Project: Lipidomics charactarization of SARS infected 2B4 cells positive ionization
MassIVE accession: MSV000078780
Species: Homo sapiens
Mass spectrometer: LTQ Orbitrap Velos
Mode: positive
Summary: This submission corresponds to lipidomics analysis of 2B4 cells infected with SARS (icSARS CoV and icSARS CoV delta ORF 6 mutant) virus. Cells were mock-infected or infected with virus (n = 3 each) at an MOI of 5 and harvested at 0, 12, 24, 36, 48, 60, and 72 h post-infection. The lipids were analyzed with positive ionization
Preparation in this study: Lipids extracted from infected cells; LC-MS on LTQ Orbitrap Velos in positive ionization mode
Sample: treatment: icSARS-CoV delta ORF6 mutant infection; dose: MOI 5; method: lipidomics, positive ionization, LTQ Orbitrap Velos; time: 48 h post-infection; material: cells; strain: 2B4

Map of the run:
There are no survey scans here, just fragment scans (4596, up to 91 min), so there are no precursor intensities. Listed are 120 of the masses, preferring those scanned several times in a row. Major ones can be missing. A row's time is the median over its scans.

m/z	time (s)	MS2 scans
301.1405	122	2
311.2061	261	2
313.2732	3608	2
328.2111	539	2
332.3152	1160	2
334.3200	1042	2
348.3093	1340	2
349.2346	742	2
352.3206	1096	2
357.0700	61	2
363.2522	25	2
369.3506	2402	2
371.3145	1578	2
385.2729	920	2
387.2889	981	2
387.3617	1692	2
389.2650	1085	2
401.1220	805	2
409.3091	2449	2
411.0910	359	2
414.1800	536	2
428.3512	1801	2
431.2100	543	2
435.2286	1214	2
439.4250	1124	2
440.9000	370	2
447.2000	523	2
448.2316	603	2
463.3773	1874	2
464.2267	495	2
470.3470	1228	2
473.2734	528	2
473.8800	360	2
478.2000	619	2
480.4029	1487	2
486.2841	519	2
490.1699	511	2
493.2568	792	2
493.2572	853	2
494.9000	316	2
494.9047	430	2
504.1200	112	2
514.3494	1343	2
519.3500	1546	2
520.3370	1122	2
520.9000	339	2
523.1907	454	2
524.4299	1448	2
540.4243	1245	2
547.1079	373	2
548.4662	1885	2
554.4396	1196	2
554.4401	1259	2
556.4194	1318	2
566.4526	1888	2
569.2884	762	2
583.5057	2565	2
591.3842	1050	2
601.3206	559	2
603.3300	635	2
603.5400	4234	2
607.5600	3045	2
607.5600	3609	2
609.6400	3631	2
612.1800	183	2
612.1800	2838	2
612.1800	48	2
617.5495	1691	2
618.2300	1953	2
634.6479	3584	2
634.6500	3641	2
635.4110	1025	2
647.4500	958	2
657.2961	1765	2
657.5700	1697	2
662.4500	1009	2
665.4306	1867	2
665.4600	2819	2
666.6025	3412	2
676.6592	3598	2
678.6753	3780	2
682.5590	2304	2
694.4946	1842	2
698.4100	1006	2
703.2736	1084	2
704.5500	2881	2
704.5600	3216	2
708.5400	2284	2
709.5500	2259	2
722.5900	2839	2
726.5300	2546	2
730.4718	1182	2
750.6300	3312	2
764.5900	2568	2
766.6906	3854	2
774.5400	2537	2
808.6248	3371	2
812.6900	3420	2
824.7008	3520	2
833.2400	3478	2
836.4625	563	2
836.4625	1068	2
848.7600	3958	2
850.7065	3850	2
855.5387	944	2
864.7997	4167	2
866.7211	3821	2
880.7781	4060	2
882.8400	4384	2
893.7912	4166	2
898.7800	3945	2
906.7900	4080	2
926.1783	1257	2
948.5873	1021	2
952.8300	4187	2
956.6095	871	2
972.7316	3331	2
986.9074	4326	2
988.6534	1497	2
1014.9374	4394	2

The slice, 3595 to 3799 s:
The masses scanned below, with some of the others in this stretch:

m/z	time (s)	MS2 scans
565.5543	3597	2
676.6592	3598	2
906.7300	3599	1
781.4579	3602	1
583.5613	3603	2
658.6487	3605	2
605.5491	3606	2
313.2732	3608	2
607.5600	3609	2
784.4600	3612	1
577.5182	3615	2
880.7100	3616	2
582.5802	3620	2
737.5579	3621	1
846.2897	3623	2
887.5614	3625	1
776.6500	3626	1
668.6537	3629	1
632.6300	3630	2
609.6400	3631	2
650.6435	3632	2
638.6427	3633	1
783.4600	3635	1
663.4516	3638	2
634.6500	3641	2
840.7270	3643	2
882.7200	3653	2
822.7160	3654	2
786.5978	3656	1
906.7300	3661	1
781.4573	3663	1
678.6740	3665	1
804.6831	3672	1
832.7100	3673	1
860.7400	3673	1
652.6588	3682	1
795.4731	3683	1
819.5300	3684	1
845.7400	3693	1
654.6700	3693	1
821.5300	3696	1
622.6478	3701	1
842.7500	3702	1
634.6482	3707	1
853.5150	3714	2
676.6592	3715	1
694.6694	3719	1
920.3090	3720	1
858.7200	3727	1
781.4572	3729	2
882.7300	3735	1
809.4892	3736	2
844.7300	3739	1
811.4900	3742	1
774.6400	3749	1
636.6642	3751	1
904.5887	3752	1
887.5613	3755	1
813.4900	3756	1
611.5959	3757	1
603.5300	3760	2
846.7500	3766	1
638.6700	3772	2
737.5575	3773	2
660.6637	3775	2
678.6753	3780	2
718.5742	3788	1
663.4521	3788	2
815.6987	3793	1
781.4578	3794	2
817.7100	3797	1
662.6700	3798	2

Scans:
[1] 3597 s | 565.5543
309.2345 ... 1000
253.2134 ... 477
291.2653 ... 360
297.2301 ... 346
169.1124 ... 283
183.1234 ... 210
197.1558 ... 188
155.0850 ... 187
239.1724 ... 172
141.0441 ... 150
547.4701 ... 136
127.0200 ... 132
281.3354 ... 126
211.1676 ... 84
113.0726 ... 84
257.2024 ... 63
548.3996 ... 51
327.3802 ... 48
Ion formula probably C37H73O3+. Another ion of the same compound would help confirm this. Much of the strong signal is not assigned to this ion.

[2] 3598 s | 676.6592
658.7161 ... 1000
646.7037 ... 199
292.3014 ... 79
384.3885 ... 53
The ion is C44H86NO3+. A better scan would help confirm this. Much of the strong signal is not assigned to this ion.

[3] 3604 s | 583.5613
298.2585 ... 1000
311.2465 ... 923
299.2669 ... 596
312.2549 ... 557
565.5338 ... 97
Ion formula probably C37H75O4+. A better scan would help confirm this.

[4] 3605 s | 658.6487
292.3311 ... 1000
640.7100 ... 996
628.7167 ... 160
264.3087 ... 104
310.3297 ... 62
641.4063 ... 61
The ion is C44H84NO2+. A better scan would help confirm this. Much of the strong signal is not assigned to this ion.

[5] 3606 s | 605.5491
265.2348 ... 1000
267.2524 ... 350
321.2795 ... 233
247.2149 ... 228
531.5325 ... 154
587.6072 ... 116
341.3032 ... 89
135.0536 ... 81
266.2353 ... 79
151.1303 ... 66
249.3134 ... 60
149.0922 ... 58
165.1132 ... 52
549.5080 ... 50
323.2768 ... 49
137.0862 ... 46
The ion is C39H73O4+. A better scan would help confirm this.

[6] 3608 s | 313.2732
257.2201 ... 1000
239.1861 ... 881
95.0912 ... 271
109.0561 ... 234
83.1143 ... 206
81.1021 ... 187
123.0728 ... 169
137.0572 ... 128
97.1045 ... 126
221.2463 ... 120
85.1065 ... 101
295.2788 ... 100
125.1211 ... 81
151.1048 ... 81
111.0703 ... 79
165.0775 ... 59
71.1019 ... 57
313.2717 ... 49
Ion formula probably C19H37O3+. A better scan would help confirm this. Much of the strong signal is not assigned to this ion.

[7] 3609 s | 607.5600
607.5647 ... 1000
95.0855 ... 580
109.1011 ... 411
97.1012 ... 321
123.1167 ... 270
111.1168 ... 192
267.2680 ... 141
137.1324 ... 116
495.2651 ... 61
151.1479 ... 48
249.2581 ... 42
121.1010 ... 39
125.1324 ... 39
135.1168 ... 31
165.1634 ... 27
Low-mass fragments fit 151.1479 C11H19+, 137.1324 C10H17+, 135.1168 C10H15+, 125.1324 C9H17+, 123.1167 C9H15+, 121.1010 C9H13+, 111.1168 C8H15+, 109.1011 C8H13+, 97.1012 C7H13+, 95.0855 C7H11+.

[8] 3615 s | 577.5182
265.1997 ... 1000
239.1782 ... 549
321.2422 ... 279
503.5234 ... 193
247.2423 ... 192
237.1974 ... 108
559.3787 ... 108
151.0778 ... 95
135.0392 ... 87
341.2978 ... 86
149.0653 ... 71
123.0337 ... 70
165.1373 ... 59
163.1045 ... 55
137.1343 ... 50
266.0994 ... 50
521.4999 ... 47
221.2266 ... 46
Ion formula probably C37H69O4+.

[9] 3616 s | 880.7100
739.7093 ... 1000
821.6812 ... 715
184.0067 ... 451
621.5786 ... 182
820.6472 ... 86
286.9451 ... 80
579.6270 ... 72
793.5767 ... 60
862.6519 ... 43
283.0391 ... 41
The ion is C52H99NO7P+. Confidence 0.98. Class: Glycerophospholipids. A better scan would help confirm this.
Assigned peaks:
  m/z 821.6812 C50H94O6P+ (loss of C2H5NO)
  m/z 739.7093 C47H96O3P+ (loss of C5H3NO4)
  m/z 621.5786 C40H77O4+

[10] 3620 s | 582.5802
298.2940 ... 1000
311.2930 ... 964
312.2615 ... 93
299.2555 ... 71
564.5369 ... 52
The ion is C37H76NO3+. A better scan would help confirm this.

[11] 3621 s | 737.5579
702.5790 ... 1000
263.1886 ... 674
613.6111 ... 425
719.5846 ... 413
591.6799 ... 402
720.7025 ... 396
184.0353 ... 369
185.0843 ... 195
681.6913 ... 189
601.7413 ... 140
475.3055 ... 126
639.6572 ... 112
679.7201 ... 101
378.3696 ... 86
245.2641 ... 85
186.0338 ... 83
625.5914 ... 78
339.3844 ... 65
Ion formula probably C42H78N2O6P+. A better scan would help confirm this. Much of the strong signal is not assigned to this ion.

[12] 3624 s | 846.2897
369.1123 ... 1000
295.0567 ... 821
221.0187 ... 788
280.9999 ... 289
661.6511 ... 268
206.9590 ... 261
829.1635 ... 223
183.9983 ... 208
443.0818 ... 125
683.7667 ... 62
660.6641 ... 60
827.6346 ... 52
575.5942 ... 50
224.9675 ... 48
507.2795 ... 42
Likely siloxane background ion. A better scan would help confirm this. Confidence 0.93.

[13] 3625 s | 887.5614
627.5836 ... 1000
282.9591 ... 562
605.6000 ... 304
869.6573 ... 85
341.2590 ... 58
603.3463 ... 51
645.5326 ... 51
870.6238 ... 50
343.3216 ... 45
Tentatively the lipid PI 38:4 (C47H83O13P, [M+H]+). A better scan would help confirm this. Confidence 0.66.
Assigned peaks:
  m/z 605.6000 C44H77+
  m/z 343.3216 C21H43O3+

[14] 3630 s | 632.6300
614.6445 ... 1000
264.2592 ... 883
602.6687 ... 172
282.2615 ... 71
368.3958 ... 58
Ion formula probably C42H82NO2+. A better scan would help confirm this. Much of the strong signal is not assigned to this ion.

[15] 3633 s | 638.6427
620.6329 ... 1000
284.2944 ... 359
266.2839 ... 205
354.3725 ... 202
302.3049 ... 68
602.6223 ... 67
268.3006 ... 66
Probably Cer 41:0;O2, C41H83NO3, as [M+H]+. Confidence 0.82.
Assigned peaks:
  m/z 620.6329 C41H82NO2+ (loss of H2O)
  m/z 602.6223 C41H80NO+ (loss of 2 H2O)
  m/z 354.3725 C23H48NO+
  m/z 302.3049 C18H40NO2+
  m/z 284.2944 C18H38NO+
  m/z 268.3006 C18H38N+
  m/z 266.2839 C18H36N+

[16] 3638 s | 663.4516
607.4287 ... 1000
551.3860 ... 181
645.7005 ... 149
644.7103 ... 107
Tentatively Tris(2,4-di-tert-butylphenyl)phosphate, CC(C)(C)c1ccc(OP(=O)(Oc2ccc(C(C)(C)C)cc2C(C)(C)C)Oc2ccc(C(C)(C)C)cc2C(C)(C)C)c(C(C)(C)C)c1 or a related isomer (C42H63O4P, [M+H]+). A better scan would help confirm this. Confidence 0.54.
Possible structures for C42H63O4P [M+H]+ (probability):
  Tris(2,4-di-tert-butylphenyl)phosphate, CC(C)(C)c1ccc(OP(=O)(Oc2ccc(C(C)(C)C)cc2C(C)(C)C)Oc2ccc(C(C)(C)C)cc2C(C)(C)C)c(C(C)(C)C)c1: 0.17
  tris(2,5-ditert-butylphenyl) phosphate, CC(C)(C)c1ccc(C(C)(C)C)c(OP(=O)(Oc2cc(C(C)(C)C)ccc2C(C)(C)C)Oc2cc(C(C)(C)C)ccc2C(C)(C)C)c1: 0.04
  tris(2,6-ditert-butylphenyl) phosphate, CC(C)(C)c1cccc(C(C)(C)C)c1OP(=O)(Oc1c(C(C)(C)C)cccc1C(C)(C)C)Oc1c(C(C)(C)C)cccc1C(C)(C)C: 0.03
  other: 0.76
Assigned peaks:
  m/z 607.4287 C39H60O3P+ (loss of C3H4O)

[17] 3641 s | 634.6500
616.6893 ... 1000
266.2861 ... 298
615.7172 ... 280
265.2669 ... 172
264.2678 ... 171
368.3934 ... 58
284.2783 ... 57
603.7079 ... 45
Ion formula probably C42H84NO2+. A better scan would help confirm this. Much of the strong signal is not assigned to this ion.

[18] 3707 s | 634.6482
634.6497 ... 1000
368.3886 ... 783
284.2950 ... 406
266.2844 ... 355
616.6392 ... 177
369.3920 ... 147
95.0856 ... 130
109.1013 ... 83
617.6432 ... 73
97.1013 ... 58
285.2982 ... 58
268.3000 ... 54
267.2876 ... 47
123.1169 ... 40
Tentatively the lipid Cer 42:0;O2 (C42H85NO3, [M+H-H2O]+). Confidence 0.58.
Assigned peaks:
  m/z 634.6497 C42H84NO2+ precursor
  m/z 616.6392 C42H82NO+ (loss of H2O)
  m/z 368.3886 C24H50NO+
  m/z 284.2950 C18H38NO+
  m/z 268.3000 C18H38N+
  m/z 266.2844 C18H36N+
  m/z 123.1169 C9H15+
  m/z 109.1013 C8H13+
  m/z 97.1013 C7H13+
  m/z 95.0856 C7H11+

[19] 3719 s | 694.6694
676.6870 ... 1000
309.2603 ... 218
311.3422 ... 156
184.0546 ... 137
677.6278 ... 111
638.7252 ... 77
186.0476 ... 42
Ion formula probably C44H88NO4+. Another ion of the same compound would help confirm this. Much of the strong signal is not assigned to this ion.

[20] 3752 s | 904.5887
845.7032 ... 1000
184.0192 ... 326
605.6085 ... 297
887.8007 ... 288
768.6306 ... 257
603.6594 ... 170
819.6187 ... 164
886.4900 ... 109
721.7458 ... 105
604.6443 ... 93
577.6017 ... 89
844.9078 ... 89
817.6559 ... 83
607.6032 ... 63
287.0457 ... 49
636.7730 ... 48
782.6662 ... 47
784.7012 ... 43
Ion formula probably C47H87NO13P+. Much of the strong signal is not assigned to this ion.

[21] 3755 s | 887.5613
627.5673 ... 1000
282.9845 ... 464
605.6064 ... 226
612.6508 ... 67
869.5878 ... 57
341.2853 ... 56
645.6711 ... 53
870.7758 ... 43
C45H85NaO13P+; most likely C45H85O13P as [M+Na]+. No structure assigned. A better scan would help confirm this. Confidence 0.86.

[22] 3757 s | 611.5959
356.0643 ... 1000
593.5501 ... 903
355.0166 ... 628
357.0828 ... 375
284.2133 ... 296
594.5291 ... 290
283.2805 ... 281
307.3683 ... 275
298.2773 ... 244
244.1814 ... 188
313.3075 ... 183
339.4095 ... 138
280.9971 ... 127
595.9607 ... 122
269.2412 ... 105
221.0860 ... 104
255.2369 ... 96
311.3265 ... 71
Ion formula probably C39H79O4+. A better scan would help confirm this. Much of the strong signal is not assigned to this ion.

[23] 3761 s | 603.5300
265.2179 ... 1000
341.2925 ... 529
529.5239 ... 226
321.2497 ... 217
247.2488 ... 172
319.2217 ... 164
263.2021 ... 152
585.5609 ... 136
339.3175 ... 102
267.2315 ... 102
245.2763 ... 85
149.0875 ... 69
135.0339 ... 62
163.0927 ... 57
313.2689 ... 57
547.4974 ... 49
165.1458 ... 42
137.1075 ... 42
Ion formula probably C39H71O4+. A better scan would help confirm this.

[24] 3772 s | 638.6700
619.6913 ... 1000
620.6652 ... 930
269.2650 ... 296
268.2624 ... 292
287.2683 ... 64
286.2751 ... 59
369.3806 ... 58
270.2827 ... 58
Likely inorganic or metal-containing ion. A better scan would help confirm this. Confidence 0.74.

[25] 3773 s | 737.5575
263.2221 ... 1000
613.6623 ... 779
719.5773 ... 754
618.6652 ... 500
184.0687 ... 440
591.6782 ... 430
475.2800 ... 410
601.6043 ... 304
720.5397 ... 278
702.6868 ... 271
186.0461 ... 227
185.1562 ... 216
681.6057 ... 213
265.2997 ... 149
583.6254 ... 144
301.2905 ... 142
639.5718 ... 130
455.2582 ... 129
Ion formula probably C42H78N2O6P+. A better scan would help confirm this.

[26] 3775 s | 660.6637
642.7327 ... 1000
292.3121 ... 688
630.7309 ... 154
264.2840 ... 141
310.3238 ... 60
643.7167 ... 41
The ion is C44H86NO2+. A better scan would help confirm this. Much of the strong signal is not assigned to this ion.

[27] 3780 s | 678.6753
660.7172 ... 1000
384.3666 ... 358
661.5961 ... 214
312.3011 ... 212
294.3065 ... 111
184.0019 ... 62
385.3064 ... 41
Ion formula probably C44H88NO3+. A better scan would help confirm this.

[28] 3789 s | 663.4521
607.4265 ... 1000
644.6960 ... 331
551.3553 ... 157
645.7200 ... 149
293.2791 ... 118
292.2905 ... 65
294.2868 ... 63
Likely Tris(2,4-di-tert-butylphenyl)phosphate, CC(C)(C)c1ccc(OP(=O)(Oc2ccc(C(C)(C)C)cc2C(C)(C)C)Oc2ccc(C(C)(C)C)cc2C(C)(C)C)c(C(C)(C)C)c1 or a close isomer (C42H63O4P, [M+H]+). A better scan would help confirm this. Confidence 0.72.
Possible structures for C42H63O4P [M+H]+ (probability):
  Tris(2,4-di-tert-butylphenyl)phosphate, CC(C)(C)c1ccc(OP(=O)(Oc2ccc(C(C)(C)C)cc2C(C)(C)C)Oc2ccc(C(C)(C)C)cc2C(C)(C)C)c(C(C)(C)C)c1: 0.34
  tris(3,5-ditert-butylphenyl) phosphate, CC(C)(C)c1cc(OP(=O)(Oc2cc(C(C)(C)C)cc(C(C)(C)C)c2)Oc2cc(C(C)(C)C)cc(C(C)(C)C)c2)cc(C(C)(C)C)c1: 0.06
  tris(2,5-ditert-butylphenyl) phosphate, CC(C)(C)c1ccc(C(C)(C)C)c(OP(=O)(Oc2cc(C(C)(C)C)ccc2C(C)(C)C)Oc2cc(C(C)(C)C)ccc2C(C)(C)C)c1: 0.03
  other: 0.57
Assigned peaks:
  m/z 607.4265 C39H60O3P+ (loss of C3H4O)

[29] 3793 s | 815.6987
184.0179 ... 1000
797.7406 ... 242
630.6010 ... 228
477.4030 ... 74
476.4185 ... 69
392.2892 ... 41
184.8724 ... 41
Ion formula probably C47H96N2O6P+.

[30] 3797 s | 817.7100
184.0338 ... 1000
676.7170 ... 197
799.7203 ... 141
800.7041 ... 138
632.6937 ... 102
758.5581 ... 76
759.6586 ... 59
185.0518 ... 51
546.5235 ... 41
The ion is C47H98N2O6P+. A better scan would help confirm this. Much of the strong signal is not assigned to this ion.

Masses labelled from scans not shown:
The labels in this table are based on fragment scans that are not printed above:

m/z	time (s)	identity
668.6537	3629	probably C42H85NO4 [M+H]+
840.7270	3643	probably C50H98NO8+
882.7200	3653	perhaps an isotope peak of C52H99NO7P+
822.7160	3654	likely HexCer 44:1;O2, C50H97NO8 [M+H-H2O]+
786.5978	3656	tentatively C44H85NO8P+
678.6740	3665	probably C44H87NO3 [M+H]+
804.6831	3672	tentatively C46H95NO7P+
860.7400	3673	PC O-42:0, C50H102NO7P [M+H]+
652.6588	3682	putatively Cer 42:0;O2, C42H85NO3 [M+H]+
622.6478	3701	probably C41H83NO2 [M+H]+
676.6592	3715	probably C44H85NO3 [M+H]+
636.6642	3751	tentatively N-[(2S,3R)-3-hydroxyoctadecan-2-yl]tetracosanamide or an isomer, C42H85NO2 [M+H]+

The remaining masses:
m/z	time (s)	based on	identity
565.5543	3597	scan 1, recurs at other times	tentatively C37H73O3+ (the spectrum may be mixed) (perhaps background, or a peak's tail)
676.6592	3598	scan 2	probably C44H86NO3+ (the spectrum may be mixed)
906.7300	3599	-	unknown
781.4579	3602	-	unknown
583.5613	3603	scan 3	tentatively C37H75O4+
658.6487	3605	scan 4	probably C44H84NO2+ (the spectrum may be mixed)
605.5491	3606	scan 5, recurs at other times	probably C39H73O4+ (perhaps background, or a peak's tail)
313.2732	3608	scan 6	tentatively C19H37O3+ (the spectrum may be mixed)
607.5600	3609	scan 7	unknown
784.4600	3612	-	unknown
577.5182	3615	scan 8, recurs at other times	tentatively C37H69O4+ (perhaps background, or a peak's tail)
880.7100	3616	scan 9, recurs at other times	probably C52H99NO7P+ (perhaps background, or a peak's tail)
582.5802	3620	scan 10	probably C37H76NO3+
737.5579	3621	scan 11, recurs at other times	tentatively C42H78N2O6P+ (the spectrum may be mixed) (perhaps background, or a peak's tail)
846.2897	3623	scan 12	probably a siloxane background ion
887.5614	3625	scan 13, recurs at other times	tentatively PI 38:4, C47H83O13P [M+H]+ (perhaps background, or a peak's tail)
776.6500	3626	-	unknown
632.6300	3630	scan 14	tentatively C42H82NO2+ (the spectrum may be mixed)
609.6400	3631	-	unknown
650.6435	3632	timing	probably [M+H-H2O]+ of the molecule that gives 668.6537 (C42H85NO4)
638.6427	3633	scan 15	likely Cer 41:0;O2, C41H83NO3 [M+H]+
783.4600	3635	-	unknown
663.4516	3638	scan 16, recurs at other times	tentatively Tris(2,4-di-tert-butylphenyl)phosphate or an isomer, C42H63O4P [M+H]+, usually a lab contaminant (perhaps background, or a peak's tail)
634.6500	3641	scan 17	tentatively C42H84NO2+ (the spectrum may be mixed)
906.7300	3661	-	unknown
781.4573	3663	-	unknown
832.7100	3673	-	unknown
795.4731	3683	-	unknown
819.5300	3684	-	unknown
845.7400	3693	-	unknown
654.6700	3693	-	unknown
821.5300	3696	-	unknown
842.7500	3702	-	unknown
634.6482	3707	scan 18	tentatively Cer 42:0;O2, C42H85NO3 [M+H-H2O]+
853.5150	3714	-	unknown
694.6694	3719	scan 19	tentatively C44H88NO4+ (the spectrum may be mixed)
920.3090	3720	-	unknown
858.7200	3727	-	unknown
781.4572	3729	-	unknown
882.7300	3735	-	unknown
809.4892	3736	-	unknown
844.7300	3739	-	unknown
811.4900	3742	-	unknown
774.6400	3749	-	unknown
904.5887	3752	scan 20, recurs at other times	tentatively C47H87NO13P+ (the spectrum may be mixed) (perhaps background, or a peak's tail)
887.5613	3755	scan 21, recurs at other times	probably C45H85O13P [M+Na]+ (perhaps background, or a peak's tail)
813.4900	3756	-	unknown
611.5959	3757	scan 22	tentatively C39H79O4+ (the spectrum may be mixed)
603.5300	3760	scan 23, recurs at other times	tentatively C39H71O4+ (perhaps background, or a peak's tail)
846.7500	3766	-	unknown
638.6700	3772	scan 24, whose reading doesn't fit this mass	unknown
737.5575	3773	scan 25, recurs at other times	tentatively C42H78N2O6P+ (perhaps background, or a peak's tail)
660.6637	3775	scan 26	probably C44H86NO2+ (the spectrum may be mixed)
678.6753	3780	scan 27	tentatively C44H88NO3+
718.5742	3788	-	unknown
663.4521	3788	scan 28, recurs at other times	likely Tris(2,4-di-tert-butylphenyl)phosphate or an isomer, C42H63O4P [M+H]+, usually a lab contaminant (perhaps background, or a peak's tail)
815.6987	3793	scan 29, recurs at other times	tentatively C47H96N2O6P+ (perhaps background, or a peak's tail)
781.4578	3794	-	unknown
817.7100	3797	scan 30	probably C47H98N2O6P+ (the spectrum may be mixed)
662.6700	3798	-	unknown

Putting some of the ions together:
- At 3629 s, 2 masses probably come from one molecule, C42H85NO4: 668.6537 [M+H]+ and 650.6435 [M+H-H2O]+.